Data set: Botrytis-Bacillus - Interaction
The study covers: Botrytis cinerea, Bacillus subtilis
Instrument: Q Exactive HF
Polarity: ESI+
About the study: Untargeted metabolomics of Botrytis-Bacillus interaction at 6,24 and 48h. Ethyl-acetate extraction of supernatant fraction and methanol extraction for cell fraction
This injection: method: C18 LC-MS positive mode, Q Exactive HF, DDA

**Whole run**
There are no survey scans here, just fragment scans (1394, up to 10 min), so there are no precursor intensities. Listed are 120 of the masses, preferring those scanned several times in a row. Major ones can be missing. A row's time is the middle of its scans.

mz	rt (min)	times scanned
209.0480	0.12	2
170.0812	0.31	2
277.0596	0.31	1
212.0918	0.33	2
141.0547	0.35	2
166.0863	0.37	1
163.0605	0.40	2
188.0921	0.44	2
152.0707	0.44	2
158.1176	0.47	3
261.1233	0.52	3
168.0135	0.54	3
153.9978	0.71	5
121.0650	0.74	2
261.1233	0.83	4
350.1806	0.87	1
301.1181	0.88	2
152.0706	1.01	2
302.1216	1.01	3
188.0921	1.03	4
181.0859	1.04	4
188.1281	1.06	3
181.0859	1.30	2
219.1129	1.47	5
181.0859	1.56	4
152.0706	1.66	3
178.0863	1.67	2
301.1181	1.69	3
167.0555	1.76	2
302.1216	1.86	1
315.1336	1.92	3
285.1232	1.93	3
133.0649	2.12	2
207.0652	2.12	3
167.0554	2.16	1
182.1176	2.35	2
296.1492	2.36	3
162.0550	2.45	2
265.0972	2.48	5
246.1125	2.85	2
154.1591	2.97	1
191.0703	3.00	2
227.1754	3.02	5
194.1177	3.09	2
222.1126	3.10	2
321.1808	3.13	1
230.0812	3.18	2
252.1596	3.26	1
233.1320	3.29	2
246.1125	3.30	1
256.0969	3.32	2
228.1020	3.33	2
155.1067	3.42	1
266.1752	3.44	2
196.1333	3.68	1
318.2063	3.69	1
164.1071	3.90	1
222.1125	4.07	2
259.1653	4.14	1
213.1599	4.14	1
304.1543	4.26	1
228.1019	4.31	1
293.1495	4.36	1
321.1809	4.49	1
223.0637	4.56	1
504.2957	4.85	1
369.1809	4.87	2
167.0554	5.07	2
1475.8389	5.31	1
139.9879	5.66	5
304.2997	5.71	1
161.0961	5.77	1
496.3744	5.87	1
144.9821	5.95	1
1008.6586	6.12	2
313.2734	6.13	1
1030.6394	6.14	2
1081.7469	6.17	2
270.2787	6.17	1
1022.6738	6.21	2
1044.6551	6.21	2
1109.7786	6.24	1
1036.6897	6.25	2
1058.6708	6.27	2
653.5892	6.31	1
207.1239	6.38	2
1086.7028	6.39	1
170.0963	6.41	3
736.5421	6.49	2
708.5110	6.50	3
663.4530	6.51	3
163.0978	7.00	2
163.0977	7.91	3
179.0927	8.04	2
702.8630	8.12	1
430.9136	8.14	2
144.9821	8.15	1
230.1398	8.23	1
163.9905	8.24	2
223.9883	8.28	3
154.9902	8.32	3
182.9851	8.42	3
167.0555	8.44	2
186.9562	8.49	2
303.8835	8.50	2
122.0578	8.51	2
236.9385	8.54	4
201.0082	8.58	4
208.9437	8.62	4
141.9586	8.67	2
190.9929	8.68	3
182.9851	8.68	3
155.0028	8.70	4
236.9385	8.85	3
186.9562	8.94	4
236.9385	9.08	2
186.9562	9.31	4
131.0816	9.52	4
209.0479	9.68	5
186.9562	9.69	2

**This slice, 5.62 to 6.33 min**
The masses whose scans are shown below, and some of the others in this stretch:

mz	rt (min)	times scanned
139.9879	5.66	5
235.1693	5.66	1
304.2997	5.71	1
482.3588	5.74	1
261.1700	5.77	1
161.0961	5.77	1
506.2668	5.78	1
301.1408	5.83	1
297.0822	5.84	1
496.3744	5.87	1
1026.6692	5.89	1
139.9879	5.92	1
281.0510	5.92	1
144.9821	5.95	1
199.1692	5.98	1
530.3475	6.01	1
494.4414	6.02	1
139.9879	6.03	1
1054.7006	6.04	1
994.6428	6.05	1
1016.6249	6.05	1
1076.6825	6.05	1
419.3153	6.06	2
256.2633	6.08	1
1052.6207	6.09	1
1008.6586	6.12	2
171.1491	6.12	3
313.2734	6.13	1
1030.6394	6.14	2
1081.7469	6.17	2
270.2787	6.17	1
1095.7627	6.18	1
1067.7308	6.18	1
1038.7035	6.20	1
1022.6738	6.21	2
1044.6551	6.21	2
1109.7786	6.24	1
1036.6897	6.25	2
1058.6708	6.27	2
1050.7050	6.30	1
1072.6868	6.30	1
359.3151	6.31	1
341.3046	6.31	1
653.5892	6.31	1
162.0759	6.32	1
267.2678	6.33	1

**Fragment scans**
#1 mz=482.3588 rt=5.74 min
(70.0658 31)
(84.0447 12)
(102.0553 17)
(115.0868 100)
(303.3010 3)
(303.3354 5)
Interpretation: C26H48N3O5+; most likely C26H47N3O5 as [M+H]+. No structure assigned.
Structure candidates for C26H47N3O5 [M+H]+, most likely first:
  CCCCCCCCCCCCCCCC(=O)NC(CCC(=O)O)C(=O)NC1CCCNC1=O (in silico), p=13%
  none of these, p=87%
Peak assignments:
  70.0658 C4H8N+
  84.0447 C4H6NO+
  102.0553 C4H8NO2+
  115.0868 C5H11N2O+

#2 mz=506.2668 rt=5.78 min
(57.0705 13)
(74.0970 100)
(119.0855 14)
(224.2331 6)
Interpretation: By mass alone: 119.0855 C9H11+, 74.0970 C4H12N+, 57.0705 C4H9+.

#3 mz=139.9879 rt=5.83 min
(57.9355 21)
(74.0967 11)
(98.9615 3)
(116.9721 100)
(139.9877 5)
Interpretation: Reads as inorganic or metal-containing ion. This scan alone may not settle the call.

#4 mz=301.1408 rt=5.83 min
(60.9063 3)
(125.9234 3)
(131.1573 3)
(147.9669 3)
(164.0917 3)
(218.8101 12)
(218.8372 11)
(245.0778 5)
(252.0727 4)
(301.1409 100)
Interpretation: Best ion formula, uncertain: C16H22NaO4+.

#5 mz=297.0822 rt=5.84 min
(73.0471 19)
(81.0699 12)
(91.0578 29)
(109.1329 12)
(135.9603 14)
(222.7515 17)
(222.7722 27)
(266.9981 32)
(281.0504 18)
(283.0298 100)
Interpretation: Probably not a sample metabolite as such: iron adduct ion, FeC10H25O4S+.

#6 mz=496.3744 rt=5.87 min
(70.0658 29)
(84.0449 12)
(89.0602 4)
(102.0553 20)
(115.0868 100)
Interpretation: Best ion formula, uncertain: C27H50N3O5+.
Peak assignments:
  70.0658 C4H8N+
  84.0449 C4H6NO+
  102.0553 C4H8NO2+
  115.0868 C5H11N2O+

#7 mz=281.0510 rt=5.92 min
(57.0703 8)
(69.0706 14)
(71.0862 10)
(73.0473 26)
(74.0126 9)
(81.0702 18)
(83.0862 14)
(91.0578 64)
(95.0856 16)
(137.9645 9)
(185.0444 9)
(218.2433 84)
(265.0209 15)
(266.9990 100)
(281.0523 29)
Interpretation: Reads as siloxane background ion. This scan alone may not settle the call.

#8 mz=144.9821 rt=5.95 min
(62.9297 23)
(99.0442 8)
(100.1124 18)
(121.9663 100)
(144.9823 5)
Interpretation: Reads as inorganic or metal-containing ion.

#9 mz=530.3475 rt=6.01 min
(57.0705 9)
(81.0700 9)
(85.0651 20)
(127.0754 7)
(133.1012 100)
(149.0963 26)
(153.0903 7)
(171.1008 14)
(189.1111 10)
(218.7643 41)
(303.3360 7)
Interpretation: C31H48NO6+; most likely C31H44O6 as [M+NH4]+. No structure assigned.
Peak assignments:
  57.0705 C4H9+
  81.0700 C6H9+
  85.0651 C5H9O+
  127.0754 C7H11O2+
  133.1012 C10H13+
  149.0963 C10H13O+
  153.0903 C9H13O2+

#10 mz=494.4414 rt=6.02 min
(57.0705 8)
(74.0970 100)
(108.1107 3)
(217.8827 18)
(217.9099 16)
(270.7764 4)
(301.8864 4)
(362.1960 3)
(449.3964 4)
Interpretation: By mass alone: 74.0970 C4H12N+, 57.0705 C4H9+.

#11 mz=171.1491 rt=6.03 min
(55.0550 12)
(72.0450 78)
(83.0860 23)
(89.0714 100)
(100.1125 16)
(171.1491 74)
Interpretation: C9H19N2O+; most likely C9H18N2O as [M+H]+. No structure assigned.
Structure candidates for C9H18N2O [M+H]+, most likely first:
  3-Cyclohexyl-1,1-dimethylurea, CN(C)C(=O)NC1CCCCC1, p=28%
  none of these, p=72%
Peak assignments:
  55.0550 C4H7+
  72.0450 C3H6NO+ loss of C6H13N
  83.0860 C6H11+ loss of C3H8N2O
  89.0714 C3H9N2O+ loss of C6H10
  100.1125 C6H14N+ loss of C3H5NO
  171.1491 C9H19N2O+ precursor

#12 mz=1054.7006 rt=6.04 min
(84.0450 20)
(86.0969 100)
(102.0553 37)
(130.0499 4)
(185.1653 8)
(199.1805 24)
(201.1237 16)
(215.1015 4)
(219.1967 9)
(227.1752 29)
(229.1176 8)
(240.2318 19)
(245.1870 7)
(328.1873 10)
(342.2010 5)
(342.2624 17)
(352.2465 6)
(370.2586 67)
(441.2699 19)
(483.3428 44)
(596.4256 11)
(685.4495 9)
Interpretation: [M+H]+ of C53H95N7O14; a weak lead is CCC(C)CCCCCCCCC(O)CC(=O)NC(CCC(=O)O)C(=O)NC(CC(C)C)C(=O)NC(CC(C)C)C(=O)NC(C(=O)NC(CC(=O)O)C(=O)NC(CC(C)C)C(=O)NC(CC(C)C)C(=O)O)C(C)C or something close to it. Likely class: Carboxylic acids and derivatives.
Structure candidates for C53H95N7O14 [M+H]+, most likely first:
  CCC(C)CCCCCCCCC(O)CC(=O)NC(CCC(=O)O)C(=O)NC(CC(C)C)C(=O)NC(CC(C)C)C(=O)NC(C(=O)NC(CC(=O)O)C(=O)NC(CC(C)C)C(=O)NC(CC(C)C)C(=O)O)C(C)C, p=19%
  CC(C)CCCCCCCCCC(O)CC(=O)NC(CCC(=O)O)C(=O)NC(CC(C)C)C(=O)NC(CC(C)C)C(=O)NC(C(=O)NC(CC(=O)O)C(=O)NC(CC(C)C)C(=O)NC(CC(C)C)C(=O)O)C(C)C, p=12%
  Gageostatin B, CCC(C)CC(C)CCCCCC(O)CC(=O)NC(CCC(=O)O)C(=O)NC(CC(C)C)C(=O)NC(CC(C)C)C(=O)NC(C(=O)NC(CC(=O)O)C(=O)NC(CC(C)C)C(=O)NC(CC(C)C)C(=O)O)C(C)C, p=5%
  none of these, p=64%
Peak assignments:
  84.0450 C4H6NO+
  86.0969 C5H12N+
  102.0553 C4H8NO2+
  130.0499 C5H8NO3+
  185.1653 C10H21N2O+
  199.1805 C11H23N2O+
  201.1237 C9H17N2O3+
  219.1967 C12H27O3+
  227.1752 C12H23N2O2+
  240.2318 C15H30NO+
  245.1870 C12H25N2O3+
  328.1873 C15H26N3O5+
  342.2624 C15H32N7O2+
  352.2465 C16H30N7O2+
  370.2586 C20H36NO5+
  483.3428 C26H47N2O6+

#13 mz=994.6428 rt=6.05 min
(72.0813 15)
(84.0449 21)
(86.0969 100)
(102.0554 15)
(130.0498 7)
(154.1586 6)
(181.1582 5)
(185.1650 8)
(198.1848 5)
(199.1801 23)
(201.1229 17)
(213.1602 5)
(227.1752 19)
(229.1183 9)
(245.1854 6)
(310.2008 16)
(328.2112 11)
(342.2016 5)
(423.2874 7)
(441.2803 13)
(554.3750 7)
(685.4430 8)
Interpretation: C50H88N7O13+; most likely C50H87N7O13 as [M+H]+. No structure assigned. Likely class: Peptidomimetics.
Structure candidates for C50H87N7O13 [M+H]+, most likely first:
  CCCCCCCCCC1CC(=O)NC(CCC(=O)O)C(=O)NC(CC(C)C)C(=O)NC(CC(C)C)C(=O)NC(C(C)C)C(=O)NC(CC(=O)O)C(=O)NC(CC(C)C)C(=O)NC(CC(C)C)C(=O)O1, p=23%
  Lipopeptide NO, CC(C)CCCCCCC1CC(=O)NC(CCC(=O)O)C(=O)NC(CC(C)C)C(=O)NC(CC(C)C)C(=O)NC(C(C)C)C(=O)NC(CC(=O)O)C(=O)NC(CC(C)C)C(=O)NC(CC(C)C)C(=O)O1, p=20%
  none of these, p=57%
Peak assignments:
  72.0813 C4H10N+
  84.0449 C4H6NO+
  86.0969 C5H12N+
  102.0554 C4H8NO2+
  130.0498 C5H8NO3+
  154.1586 C10H20N+
  181.1582 C12H21O+
  185.1650 C10H21N2O+
  198.1848 C12H24NO+
  199.1801 C11H23N2O+
  201.1229 C9H17N2O3+
  213.1602 C11H21N2O2+
  227.1752 C12H23N2O2+
  229.1183 C10H17N2O4+
  554.3750 C24H52N5O9+
  685.4430 C39H61N2O8+

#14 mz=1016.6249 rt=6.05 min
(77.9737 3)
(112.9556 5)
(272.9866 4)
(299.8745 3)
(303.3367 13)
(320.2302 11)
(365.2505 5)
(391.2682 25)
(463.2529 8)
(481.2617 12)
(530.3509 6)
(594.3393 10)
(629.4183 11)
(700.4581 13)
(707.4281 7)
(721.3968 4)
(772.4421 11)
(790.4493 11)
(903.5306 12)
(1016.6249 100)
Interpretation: Elutes with scan 13, and the two masses fit one molecule, C50H87N7O13, as [M+H]+ there and [M+Na]+ here. [M+Na]+ of C50H87N7O13; a weak lead is Lipopeptide NO, CC(C)CCCCCCC1CC(=O)NC(CCC(=O)O)C(=O)NC(CC(C)C)C(=O)NC(CC(C)C)C(=O)NC(C(C)C)C(=O)NC(CC(=O)O)C(=O)NC(CC(C)C)C(=O)NC(CC(C)C)C(=O)O1 or something close to it. Likely class: Peptidomimetics.
Structure candidates for C50H87N7O13 [M+Na]+, most likely first:
  Lipopeptide NO, CC(C)CCCCCCC1CC(=O)NC(CCC(=O)O)C(=O)NC(CC(C)C)C(=O)NC(CC(C)C)C(=O)NC(C(C)C)C(=O)NC(CC(=O)O)C(=O)NC(CC(C)C)C(=O)NC(CC(C)C)C(=O)O1, p=15%
  CCCCCCCCCC1CC(=O)NC(CCC(=O)O)C(=O)NC(CC(C)C)C(=O)NC(CC(C)C)C(=O)NC(C(C)C)C(=O)NC(CC(=O)O)C(=O)NC(CC(C)C)C(=O)NC(CC(C)C)C(=O)O1, p=9%
  CCC(C)C1NC(=O)C(CC(C)C)NC(=O)C(CC(=O)O)NC(=O)C(C(C)C)NC(=O)C(CC(C)C)NC(=O)C(CC(C)C)NC(=O)C(CCC(=O)O)NC(=O)CC(CCCCCCC(C)C)OC1=O (in silico), p=3%
  none of these, p=73%
Peak assignments:
  365.2505 C14H33N6O5+
  772.4421 C33H63N7NaO12+
  1016.6249 C50H87N7NaO13+ precursor

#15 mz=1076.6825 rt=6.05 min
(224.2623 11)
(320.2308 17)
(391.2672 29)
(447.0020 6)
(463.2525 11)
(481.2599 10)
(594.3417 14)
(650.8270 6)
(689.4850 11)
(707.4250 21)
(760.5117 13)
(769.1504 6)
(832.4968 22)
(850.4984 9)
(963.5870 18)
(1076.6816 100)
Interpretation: Comes out with scan 12, and together they fit one molecule, C53H95N7O14, as [M+H]+ there and [M+Na]+ here. So this ion is probably C53H95N7NaO14+.
Structure candidates for C53H95N7O14 [M+Na]+, most likely first:
  CC(C)CCCCCCCCCC(O)CC(=O)NC(CCC(=O)O)C(=O)NC(CC(C)C)C(=O)NC(CC(C)C)C(=O)NC(C(=O)NC(CC(=O)O)C(=O)NC(CC(C)C)C(=O)NC(CC(C)C)C(=O)O)C(C)C, p=14%
  CCC(C)CCCCCCCCC(O)CC(=O)NC(CCC(=O)O)C(=O)NC(CC(C)C)C(=O)NC(CC(C)C)C(=O)NC(C(=O)NC(CC(=O)O)C(=O)NC(CC(C)C)C(=O)NC(CC(C)C)C(=O)O)C(C)C, p=13%
  Gageostatin B, CCC(C)CC(C)CCCCCC(O)CC(=O)NC(CCC(=O)O)C(=O)NC(CC(C)C)C(=O)NC(CC(C)C)C(=O)NC(C(=O)NC(CC(=O)O)C(=O)NC(CC(C)C)C(=O)NC(CC(C)C)C(=O)O)C(C)C, p=3%
  none of these, p=70%
Peak assignments:
  850.4984 C45H72NO14+
  963.5870 C48H84N4NaO14+
  1076.6816 C53H95N7NaO14+ precursor

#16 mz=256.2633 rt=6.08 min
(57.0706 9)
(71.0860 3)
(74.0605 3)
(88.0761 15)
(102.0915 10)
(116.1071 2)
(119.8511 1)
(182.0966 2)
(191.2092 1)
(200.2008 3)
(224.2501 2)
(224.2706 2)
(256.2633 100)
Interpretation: [M+H]+ of C16H33NO; probably Palmitamide, CCCCCCCCCCCCCCCC(N)=O or a near isomer.
Peak assignments:
  57.0706 C4H9+
  71.0860 C5H11+
  74.0605 C3H8NO+
  88.0761 C4H10NO+
  102.0915 C5H12NO+
  116.1071 C6H14NO+
  200.2008 C12H26NO+ loss of C4H8
  256.2633 C16H34NO+ precursor

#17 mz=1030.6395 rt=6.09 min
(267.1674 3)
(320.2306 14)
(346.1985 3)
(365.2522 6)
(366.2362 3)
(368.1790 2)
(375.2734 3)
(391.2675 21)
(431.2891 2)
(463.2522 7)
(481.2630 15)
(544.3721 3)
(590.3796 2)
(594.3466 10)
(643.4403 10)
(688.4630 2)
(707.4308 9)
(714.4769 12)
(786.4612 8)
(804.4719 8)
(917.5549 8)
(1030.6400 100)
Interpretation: C51H89N7NaO13+; most likely C51H89N7O13 as [M+Na]+. No structure assigned.
Structure candidates for C51H89N7O13 [M+Na]+, most likely first:
  Surfactin A, CC(C)CCCCCCCC1CC(=O)NC(CCC(=O)O)C(=O)NC(CC(C)C)C(=O)NC(CC(C)C)C(=O)NC(C(C)C)C(=O)NC(CC(=O)O)C(=O)NC(CC(C)C)C(=O)NC(CC(C)C)C(=O)O1, p=17%
  CCC(C)C1NC(=O)C(CC(C)C)NC(=O)C(CC(=O)O)NC(=O)C(C(C)C)NC(=O)C(CC(C)C)NC(=O)C(CC(C)C)NC(=O)C(CCC(=O)O)NC(=O)CC(CCCCCCCC(C)C)OC1=O, p=8%
  CCC(C)CCCCCCC1CC(=O)NC(CCC(=O)O)C(=O)NC(CC(C)C)C(=O)NC(CC(C)C)C(=O)NC(C(C)C)C(=O)NC(CC(=O)O)C(=O)NC(CC(C)C)C(=O)NC(CC(C)C)C(=O)O1, p=8%
  CCC(C)CCCCCCC1CC(=O)NC(CCC(=O)O)C(=O)NC(CC(C)C)C(=O)NC(CC(C)C)C(=O)NC(C(C)C)C(=O)NC(CC(=O)O)C(=O)NC(CC(C)C)C(=O)NC(C(C)CC)C(=O)O1, p=6%
  Gageostatin C, CCC(C)CC(C)CCCC=CC(=O)NC(CCC(=O)O)C(=O)NC(CC(C)C)C(=O)NC(CC(C)C)C(=O)NC(C(=O)NC(CC(=O)O)C(=O)NC(CC(C)C)C(=O)NC(CC(C)C)C(=O)O)C(C)C, p=3%
  none of these, p=58%

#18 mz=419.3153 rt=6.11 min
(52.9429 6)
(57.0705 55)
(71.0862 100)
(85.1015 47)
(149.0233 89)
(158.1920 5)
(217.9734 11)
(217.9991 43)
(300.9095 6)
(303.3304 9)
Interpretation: C26H43O4+; most likely C26H42O4 as [M+H]+. No structure assigned. Likely class: Benzene and substituted derivatives.
Peak assignments:
  57.0705 C4H9+
  71.0862 C5H11+
  85.1015 C6H13+
  149.0233 C8H5O3+

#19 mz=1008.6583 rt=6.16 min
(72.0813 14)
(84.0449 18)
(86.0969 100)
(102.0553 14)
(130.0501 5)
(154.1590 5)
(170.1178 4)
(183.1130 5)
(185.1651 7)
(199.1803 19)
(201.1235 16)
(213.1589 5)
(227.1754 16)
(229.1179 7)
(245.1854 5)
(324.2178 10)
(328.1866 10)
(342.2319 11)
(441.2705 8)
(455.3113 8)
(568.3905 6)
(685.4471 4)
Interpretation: Appears at about the same time as scan 17, and the two masses fit one molecule, C51H89N7O13, as [M+Na]+ there and [M+H]+ here. That would make the ion C51H90N7O13+.
Peak assignments:
  72.0813 C4H10N+
  84.0449 C4H6NO+
  86.0969 C5H12N+
  102.0553 C4H8NO2+
  130.0501 C5H8NO3+
  154.1590 C10H20N+
  170.1178 C9H16NO2+
  183.1130 C9H15N2O2+
  185.1651 C10H21N2O+
  199.1803 C11H23N2O+
  201.1235 C9H17N2O3+
  227.1754 C12H23N2O2+
  229.1179 C10H17N2O4+
  328.1866 C15H26N3O5+
  342.2319 C21H30N2O2+•
  455.3113 C24H43N2O6+
  568.3905 C25H54N5O9+

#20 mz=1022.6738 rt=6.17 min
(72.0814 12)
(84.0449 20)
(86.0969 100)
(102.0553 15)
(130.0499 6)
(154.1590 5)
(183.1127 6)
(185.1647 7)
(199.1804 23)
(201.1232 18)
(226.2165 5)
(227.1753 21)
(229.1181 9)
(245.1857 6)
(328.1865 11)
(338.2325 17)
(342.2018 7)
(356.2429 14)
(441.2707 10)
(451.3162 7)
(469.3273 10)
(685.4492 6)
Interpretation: C52H92N7O13+; most likely C52H91N7O13 as [M+H]+. No structure assigned. Likely class: Peptidomimetics.
Peak assignments:
  72.0814 C4H10N+
  84.0449 C4H6NO+
  86.0969 C5H12N+
  102.0553 C4H8NO2+
  130.0499 C5H8NO3+
  154.1590 C10H20N+
  183.1127 C9H15N2O2+
  185.1647 C10H21N2O+
  199.1804 C11H23N2O+
  201.1232 C9H17N2O3+
  226.2165 C14H28NO+
  227.1753 C12H23N2O2+
  229.1181 C10H17N2O4+
  245.1857 C12H25N2O3+
  328.1865 C15H26N3O5+
  338.2325 C19H32NO4+
  356.2429 C19H34NO5+
  469.3273 C25H45N2O6+

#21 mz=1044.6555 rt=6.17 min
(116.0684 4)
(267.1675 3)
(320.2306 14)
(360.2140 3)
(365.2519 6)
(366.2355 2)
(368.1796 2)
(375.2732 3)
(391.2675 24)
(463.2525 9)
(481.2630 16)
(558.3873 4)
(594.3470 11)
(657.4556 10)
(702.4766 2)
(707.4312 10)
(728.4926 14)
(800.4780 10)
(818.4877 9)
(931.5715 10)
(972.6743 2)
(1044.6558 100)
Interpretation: Appears at about the same time as scan 20, and together they fit one molecule, C52H91N7O13, as [M+H]+ there and [M+Na]+ here. Level 2: Surfactin B | C52H91N7O13 | [M+Na]+ | O=C(O)CCC1NC(=O)CC(CCCCCCCCC(C)C)OC(=O)C(CC(C)C)NC(=O)C(CC(C)C)NC(=O)C(CC(=O)O)NC(=O)C(C(C)C)NC(=O)C(CC(C)C)NC(=O)C(CC(C)C)NC1=O The spectrum does not place double bonds or branches.
Peak assignments:
  368.1796 C15H27N3NaO6+
  931.5715 C46H80N6NaO12+
  1044.6558 C52H91N7NaO13+ precursor

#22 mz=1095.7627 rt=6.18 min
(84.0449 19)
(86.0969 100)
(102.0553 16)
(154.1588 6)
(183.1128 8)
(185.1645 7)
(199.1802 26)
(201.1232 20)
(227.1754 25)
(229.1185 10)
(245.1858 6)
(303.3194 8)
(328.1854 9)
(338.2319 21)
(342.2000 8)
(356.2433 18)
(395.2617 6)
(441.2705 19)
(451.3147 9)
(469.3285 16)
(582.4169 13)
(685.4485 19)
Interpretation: Best ion formula, uncertain: C56H103N8O13+.
Peak assignments:
  84.0449 C4H6NO+
  86.0969 C5H12N+
  102.0553 C4H8NO2+
  154.1588 C10H20N+
  183.1128 C9H15N2O2+
  185.1645 C10H21N2O+
  199.1802 C11H23N2O+
  201.1232 C9H17N2O3+
  227.1754 C12H23N2O2+
  229.1185 C10H17N2O4+
  245.1858 C12H25N2O3+
  356.2433 C19H34NO5+
  395.2617 C15H35N6O6+

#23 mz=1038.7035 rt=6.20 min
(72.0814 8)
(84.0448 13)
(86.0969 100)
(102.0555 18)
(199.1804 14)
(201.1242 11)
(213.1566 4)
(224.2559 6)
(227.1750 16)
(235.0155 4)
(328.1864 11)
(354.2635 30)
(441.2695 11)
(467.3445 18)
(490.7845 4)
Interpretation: [M+H]+ of C53H95N7O13; a weak lead is CC(C)CCCCCCCCCCCC(=O)NC(CCC(=O)O)C(=O)NC(CC(C)C)C(=O)NC(CC(C)C)C(=O)NC(C(=O)NC(CC(=O)O)C(=O)NC(CC(C)C)C(=O)NC(CC(C)C)C(=O)O)C(C)C or something close to it. Likely class: Carboxylic acids and derivatives.
Structure candidates for C53H95N7O13 [M+H]+, most likely first:
  CC(C)CCCCCCCCCCCC(=O)NC(CCC(=O)O)C(=O)NC(CC(C)C)C(=O)NC(CC(C)C)C(=O)NC(C(=O)NC(CC(=O)O)C(=O)NC(CC(C)C)C(=O)NC(CC(C)C)C(=O)O)C(C)C, p=24%
  CCCCCCCCCCCCCCC(=O)NC(CCC(=O)O)C(=O)NC(CC(C)C)C(=O)NC(CC(C)C)C(=O)NC(C(=O)NC(CC(=O)O)C(=O)NC(CC(C)C)C(=O)NC(CC(C)C)C(=O)O)C(C)C (in silico), p=3%
  none of these, p=73%
Peak assignments:
  72.0814 C4H10N+
  84.0448 C4H6NO+
  86.0969 C5H12N+
  102.0555 C4H8NO2+
  199.1804 C11H23N2O+
  201.1242 C9H17N2O3+
  227.1750 C12H23N2O2+
  328.1864 C15H26N3O5+
  354.2635 C20H36NO4+
  441.2695 C20H41O10+

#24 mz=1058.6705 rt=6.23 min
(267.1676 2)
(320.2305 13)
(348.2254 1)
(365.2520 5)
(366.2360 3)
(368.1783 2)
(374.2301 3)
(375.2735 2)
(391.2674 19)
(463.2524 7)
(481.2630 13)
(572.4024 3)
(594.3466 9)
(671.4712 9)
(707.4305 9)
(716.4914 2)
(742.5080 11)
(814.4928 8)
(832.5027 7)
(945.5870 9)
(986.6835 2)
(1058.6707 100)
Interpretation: C53H93N7NaO13+; most likely C53H93N7O13 as [M+Na]+. No structure assigned. Likely class: Peptidomimetics.
Peak assignments:
  368.1783 C12H26N5O8+
  945.5870 C47H82N6NaO12+
  1058.6707 C53H93N7NaO13+ precursor

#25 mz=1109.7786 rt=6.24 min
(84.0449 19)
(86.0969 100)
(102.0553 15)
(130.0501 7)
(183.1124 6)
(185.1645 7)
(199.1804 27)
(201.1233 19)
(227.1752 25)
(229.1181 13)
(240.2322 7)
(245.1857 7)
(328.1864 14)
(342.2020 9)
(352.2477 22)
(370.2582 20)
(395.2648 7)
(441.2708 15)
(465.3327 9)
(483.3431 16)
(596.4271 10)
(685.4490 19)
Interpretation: C57H105N8O13+; most likely C57H101N7O13 as [M+NH4]+. No structure assigned. Likely class: Peptidomimetics.
Peak assignments:
  84.0449 C4H6NO+
  86.0969 C5H12N+
  102.0553 C4H8NO2+
  130.0501 C5H8NO3+
  183.1124 C9H15N2O2+
  185.1645 C10H21N2O+
  199.1804 C11H23N2O+
  201.1233 C9H17N2O3+
  227.1752 C12H23N2O2+
  229.1181 C10H17N2O4+
  240.2322 C15H30NO+
  245.1857 C12H25N2O3+
  328.1864 C15H26N3O5+
  342.2020 C16H28N3O5+
  483.3431 C26H47N2O6+

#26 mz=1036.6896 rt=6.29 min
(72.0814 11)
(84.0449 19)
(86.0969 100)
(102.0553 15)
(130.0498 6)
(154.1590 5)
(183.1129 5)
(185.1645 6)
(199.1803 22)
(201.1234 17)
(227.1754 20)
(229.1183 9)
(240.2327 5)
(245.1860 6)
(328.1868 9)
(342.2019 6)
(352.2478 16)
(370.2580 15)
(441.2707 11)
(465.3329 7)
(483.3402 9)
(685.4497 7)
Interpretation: Comes out with scan 24, and together they fit one molecule, C53H93N7O13, as [M+Na]+ there and [M+H]+ here. So this ion is probably C53H94N7O13+.
Peak assignments:
  72.0814 C4H10N+
  84.0449 C4H6NO+
  86.0969 C5H12N+
  102.0553 C4H8NO2+
  130.0498 C5H8NO3+
  154.1590 C10H20N+
  183.1129 C9H15N2O2+
  185.1645 C10H21N2O+
  199.1803 C11H23N2O+
  201.1234 C9H17N2O3+
  227.1754 C12H23N2O2+
  229.1183 C10H17N2O4+
  240.2327 C15H30NO+
  245.1860 C12H25N2O3+
  328.1868 C15H26N3O5+
  342.2019 C16H28N3O5+
  483.3402 C21H47N4O8+

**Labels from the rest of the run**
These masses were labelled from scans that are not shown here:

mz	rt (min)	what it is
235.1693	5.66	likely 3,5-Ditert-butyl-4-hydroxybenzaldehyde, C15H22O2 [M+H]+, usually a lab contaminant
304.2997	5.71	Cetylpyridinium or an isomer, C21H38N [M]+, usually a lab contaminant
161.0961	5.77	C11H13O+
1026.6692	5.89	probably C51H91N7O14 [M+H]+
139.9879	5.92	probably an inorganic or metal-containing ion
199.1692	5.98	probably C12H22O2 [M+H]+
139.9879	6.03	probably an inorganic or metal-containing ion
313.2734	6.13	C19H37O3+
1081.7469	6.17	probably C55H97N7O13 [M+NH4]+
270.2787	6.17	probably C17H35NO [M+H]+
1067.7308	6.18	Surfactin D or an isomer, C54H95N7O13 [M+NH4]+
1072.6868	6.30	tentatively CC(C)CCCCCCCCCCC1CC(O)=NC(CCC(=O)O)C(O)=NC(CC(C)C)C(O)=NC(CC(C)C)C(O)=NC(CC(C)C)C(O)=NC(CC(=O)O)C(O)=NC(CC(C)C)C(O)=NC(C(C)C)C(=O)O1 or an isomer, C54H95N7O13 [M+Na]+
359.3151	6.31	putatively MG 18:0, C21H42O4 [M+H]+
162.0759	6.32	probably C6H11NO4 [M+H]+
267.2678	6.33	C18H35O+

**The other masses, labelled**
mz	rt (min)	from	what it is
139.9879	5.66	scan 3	probably an inorganic or metal-containing ion
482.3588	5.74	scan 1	probably C26H47N3O5 [M+H]+
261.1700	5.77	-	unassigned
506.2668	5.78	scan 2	unassigned
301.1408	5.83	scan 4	tentatively C16H22NaO4+
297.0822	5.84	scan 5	probably an iron adduct ion
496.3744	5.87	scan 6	tentatively C27H50N3O5+
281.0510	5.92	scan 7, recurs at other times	probably a siloxane background ion (perhaps background, or a peak's tail)
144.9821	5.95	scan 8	probably an inorganic or metal-containing ion
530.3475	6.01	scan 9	probably C31H44O6 [M+NH4]+
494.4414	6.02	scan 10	unassigned
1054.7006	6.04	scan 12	tentatively CCC(C)CCCCCCCCC(O)CC(=O)NC(CCC(=O)O)C(=O)NC(CC(C)C)C(=O)NC(CC(C)C)C(=O)NC(C(=O)NC(CC(=O)O)C(=O)NC(CC(C)C)C(=O)NC(CC(C)C)C(=O)O)C(C)C or an isomer, C53H95N7O14 [M+H]+
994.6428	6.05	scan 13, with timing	probably [M+H]+ of the molecule that gives 1016.6249 (tentatively Lipopeptide NO or an isomer)
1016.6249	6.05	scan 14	tentatively Lipopeptide NO or an isomer, C50H87N7O13 [M+Na]+
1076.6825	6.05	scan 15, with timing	probably [M+Na]+ of the molecule that gives 1054.7006 (C53H95N7O14)
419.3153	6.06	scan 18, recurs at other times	probably C26H42O4 [M+H]+ (perhaps background, or a peak's tail)
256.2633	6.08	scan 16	likely Palmitamide or an isomer, C16H33NO [M+H]+, usually a lab contaminant
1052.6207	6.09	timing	probably [M+2Na-H]+ of the molecule that gives 1008.6586 (C51H89N7O13)
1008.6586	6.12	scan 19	probably C51H89N7O13 [M+H]+
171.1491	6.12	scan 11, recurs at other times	probably C9H18N2O [M+H]+ (perhaps background, or a peak's tail)
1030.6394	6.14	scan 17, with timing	probably [M+Na]+ of the molecule that gives 1008.6586 (C51H89N7O13)
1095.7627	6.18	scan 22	tentatively C56H103N8O13+
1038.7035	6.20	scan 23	tentatively CC(C)CCCCCCCCCCCC(=O)NC(CCC(=O)O)C(=O)NC(CC(C)C)C(=O)NC(CC(C)C)C(=O)NC(C(=O)NC(CC(=O)O)C(=O)NC(CC(C)C)C(=O)NC(CC(C)C)C(=O)O)C(C)C or an isomer, C53H95N7O13 [M+H]+
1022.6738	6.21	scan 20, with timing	probably [M+H]+ of the molecule that gives 1044.6551 (putatively Surfactin B or an isomer)
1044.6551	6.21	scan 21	putatively Surfactin B or an isomer, C52H91N7O13 [M+Na]+
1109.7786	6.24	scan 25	probably C57H101N7O13 [M+NH4]+
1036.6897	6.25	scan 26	probably C53H93N7O13 [M+H]+
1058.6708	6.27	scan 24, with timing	probably [M+Na]+ of the molecule that gives 1036.6897 (C53H93N7O13)
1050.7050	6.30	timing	probably [M+H]+ of the molecule that gives 1072.6868 (C54H95N7O13)
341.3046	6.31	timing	probably [M+H-H2O]+ of the molecule that gives 359.3151 (putatively MG 18:0)
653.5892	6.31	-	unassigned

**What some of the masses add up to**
- At 6.04 min, 2 masses probably come from one molecule, tentatively CCC(C)CCCCCCCCC(O)CC(=O)NC(CCC(=O)O)C(=O)NC(CC(C)C)C(=O)NC(CC(C)C)C(=O)NC(C(=O)NC(CC(=O)O)C(=O)NC(CC(C)C)C(=O)NC(CC(C)C)C(=O)O)C(C)C or an isomer (C53H95N7O14): 1054.7006 [M+H]+ and 1076.6825 [M+Na]+.
- At 6.05 min, 2 masses probably come from one molecule, tentatively Lipopeptide NO or an isomer (C50H87N7O13): 1016.6249 [M+Na]+ and 994.6428 [M+H]+.
- At 6.12 min, 3 masses probably come from one molecule, C51H89N7O13: 1008.6586 [M+H]+, 1030.6394 [M+Na]+ and 1052.6207 [M+2Na-H]+.
- At 6.21 min, 2 masses probably come from one molecule, putatively Surfactin B or an isomer (C52H91N7O13): 1044.6551 [M+Na]+ and 1022.6738 [M+H]+.
- At 6.25 min, 2 masses probably come from one molecule, C53H93N7O13: 1036.6897 [M+H]+ and 1058.6708 [M+Na]+.
- At 6.30 min, 2 masses probably come from one molecule, tentatively CC(C)CCCCCCCCCCC1CC(O)=NC(CCC(=O)O)C(O)=NC(CC(C)C)C(O)=NC(CC(C)C)C(O)=NC(CC(C)C)C(O)=NC(CC(=O)O)C(O)=NC(CC(C)C)C(O)=NC(C(C)C)C(=O)O1 or an isomer (C54H95N7O13): 1072.6868 [M+Na]+ and 1050.7050 [M+H]+.
- At 6.31 min, 2 masses probably come from one molecule, putatively MG 18:0 (C21H42O4): 359.3151 [M+H]+ and 341.3046 [M+H-H2O]+.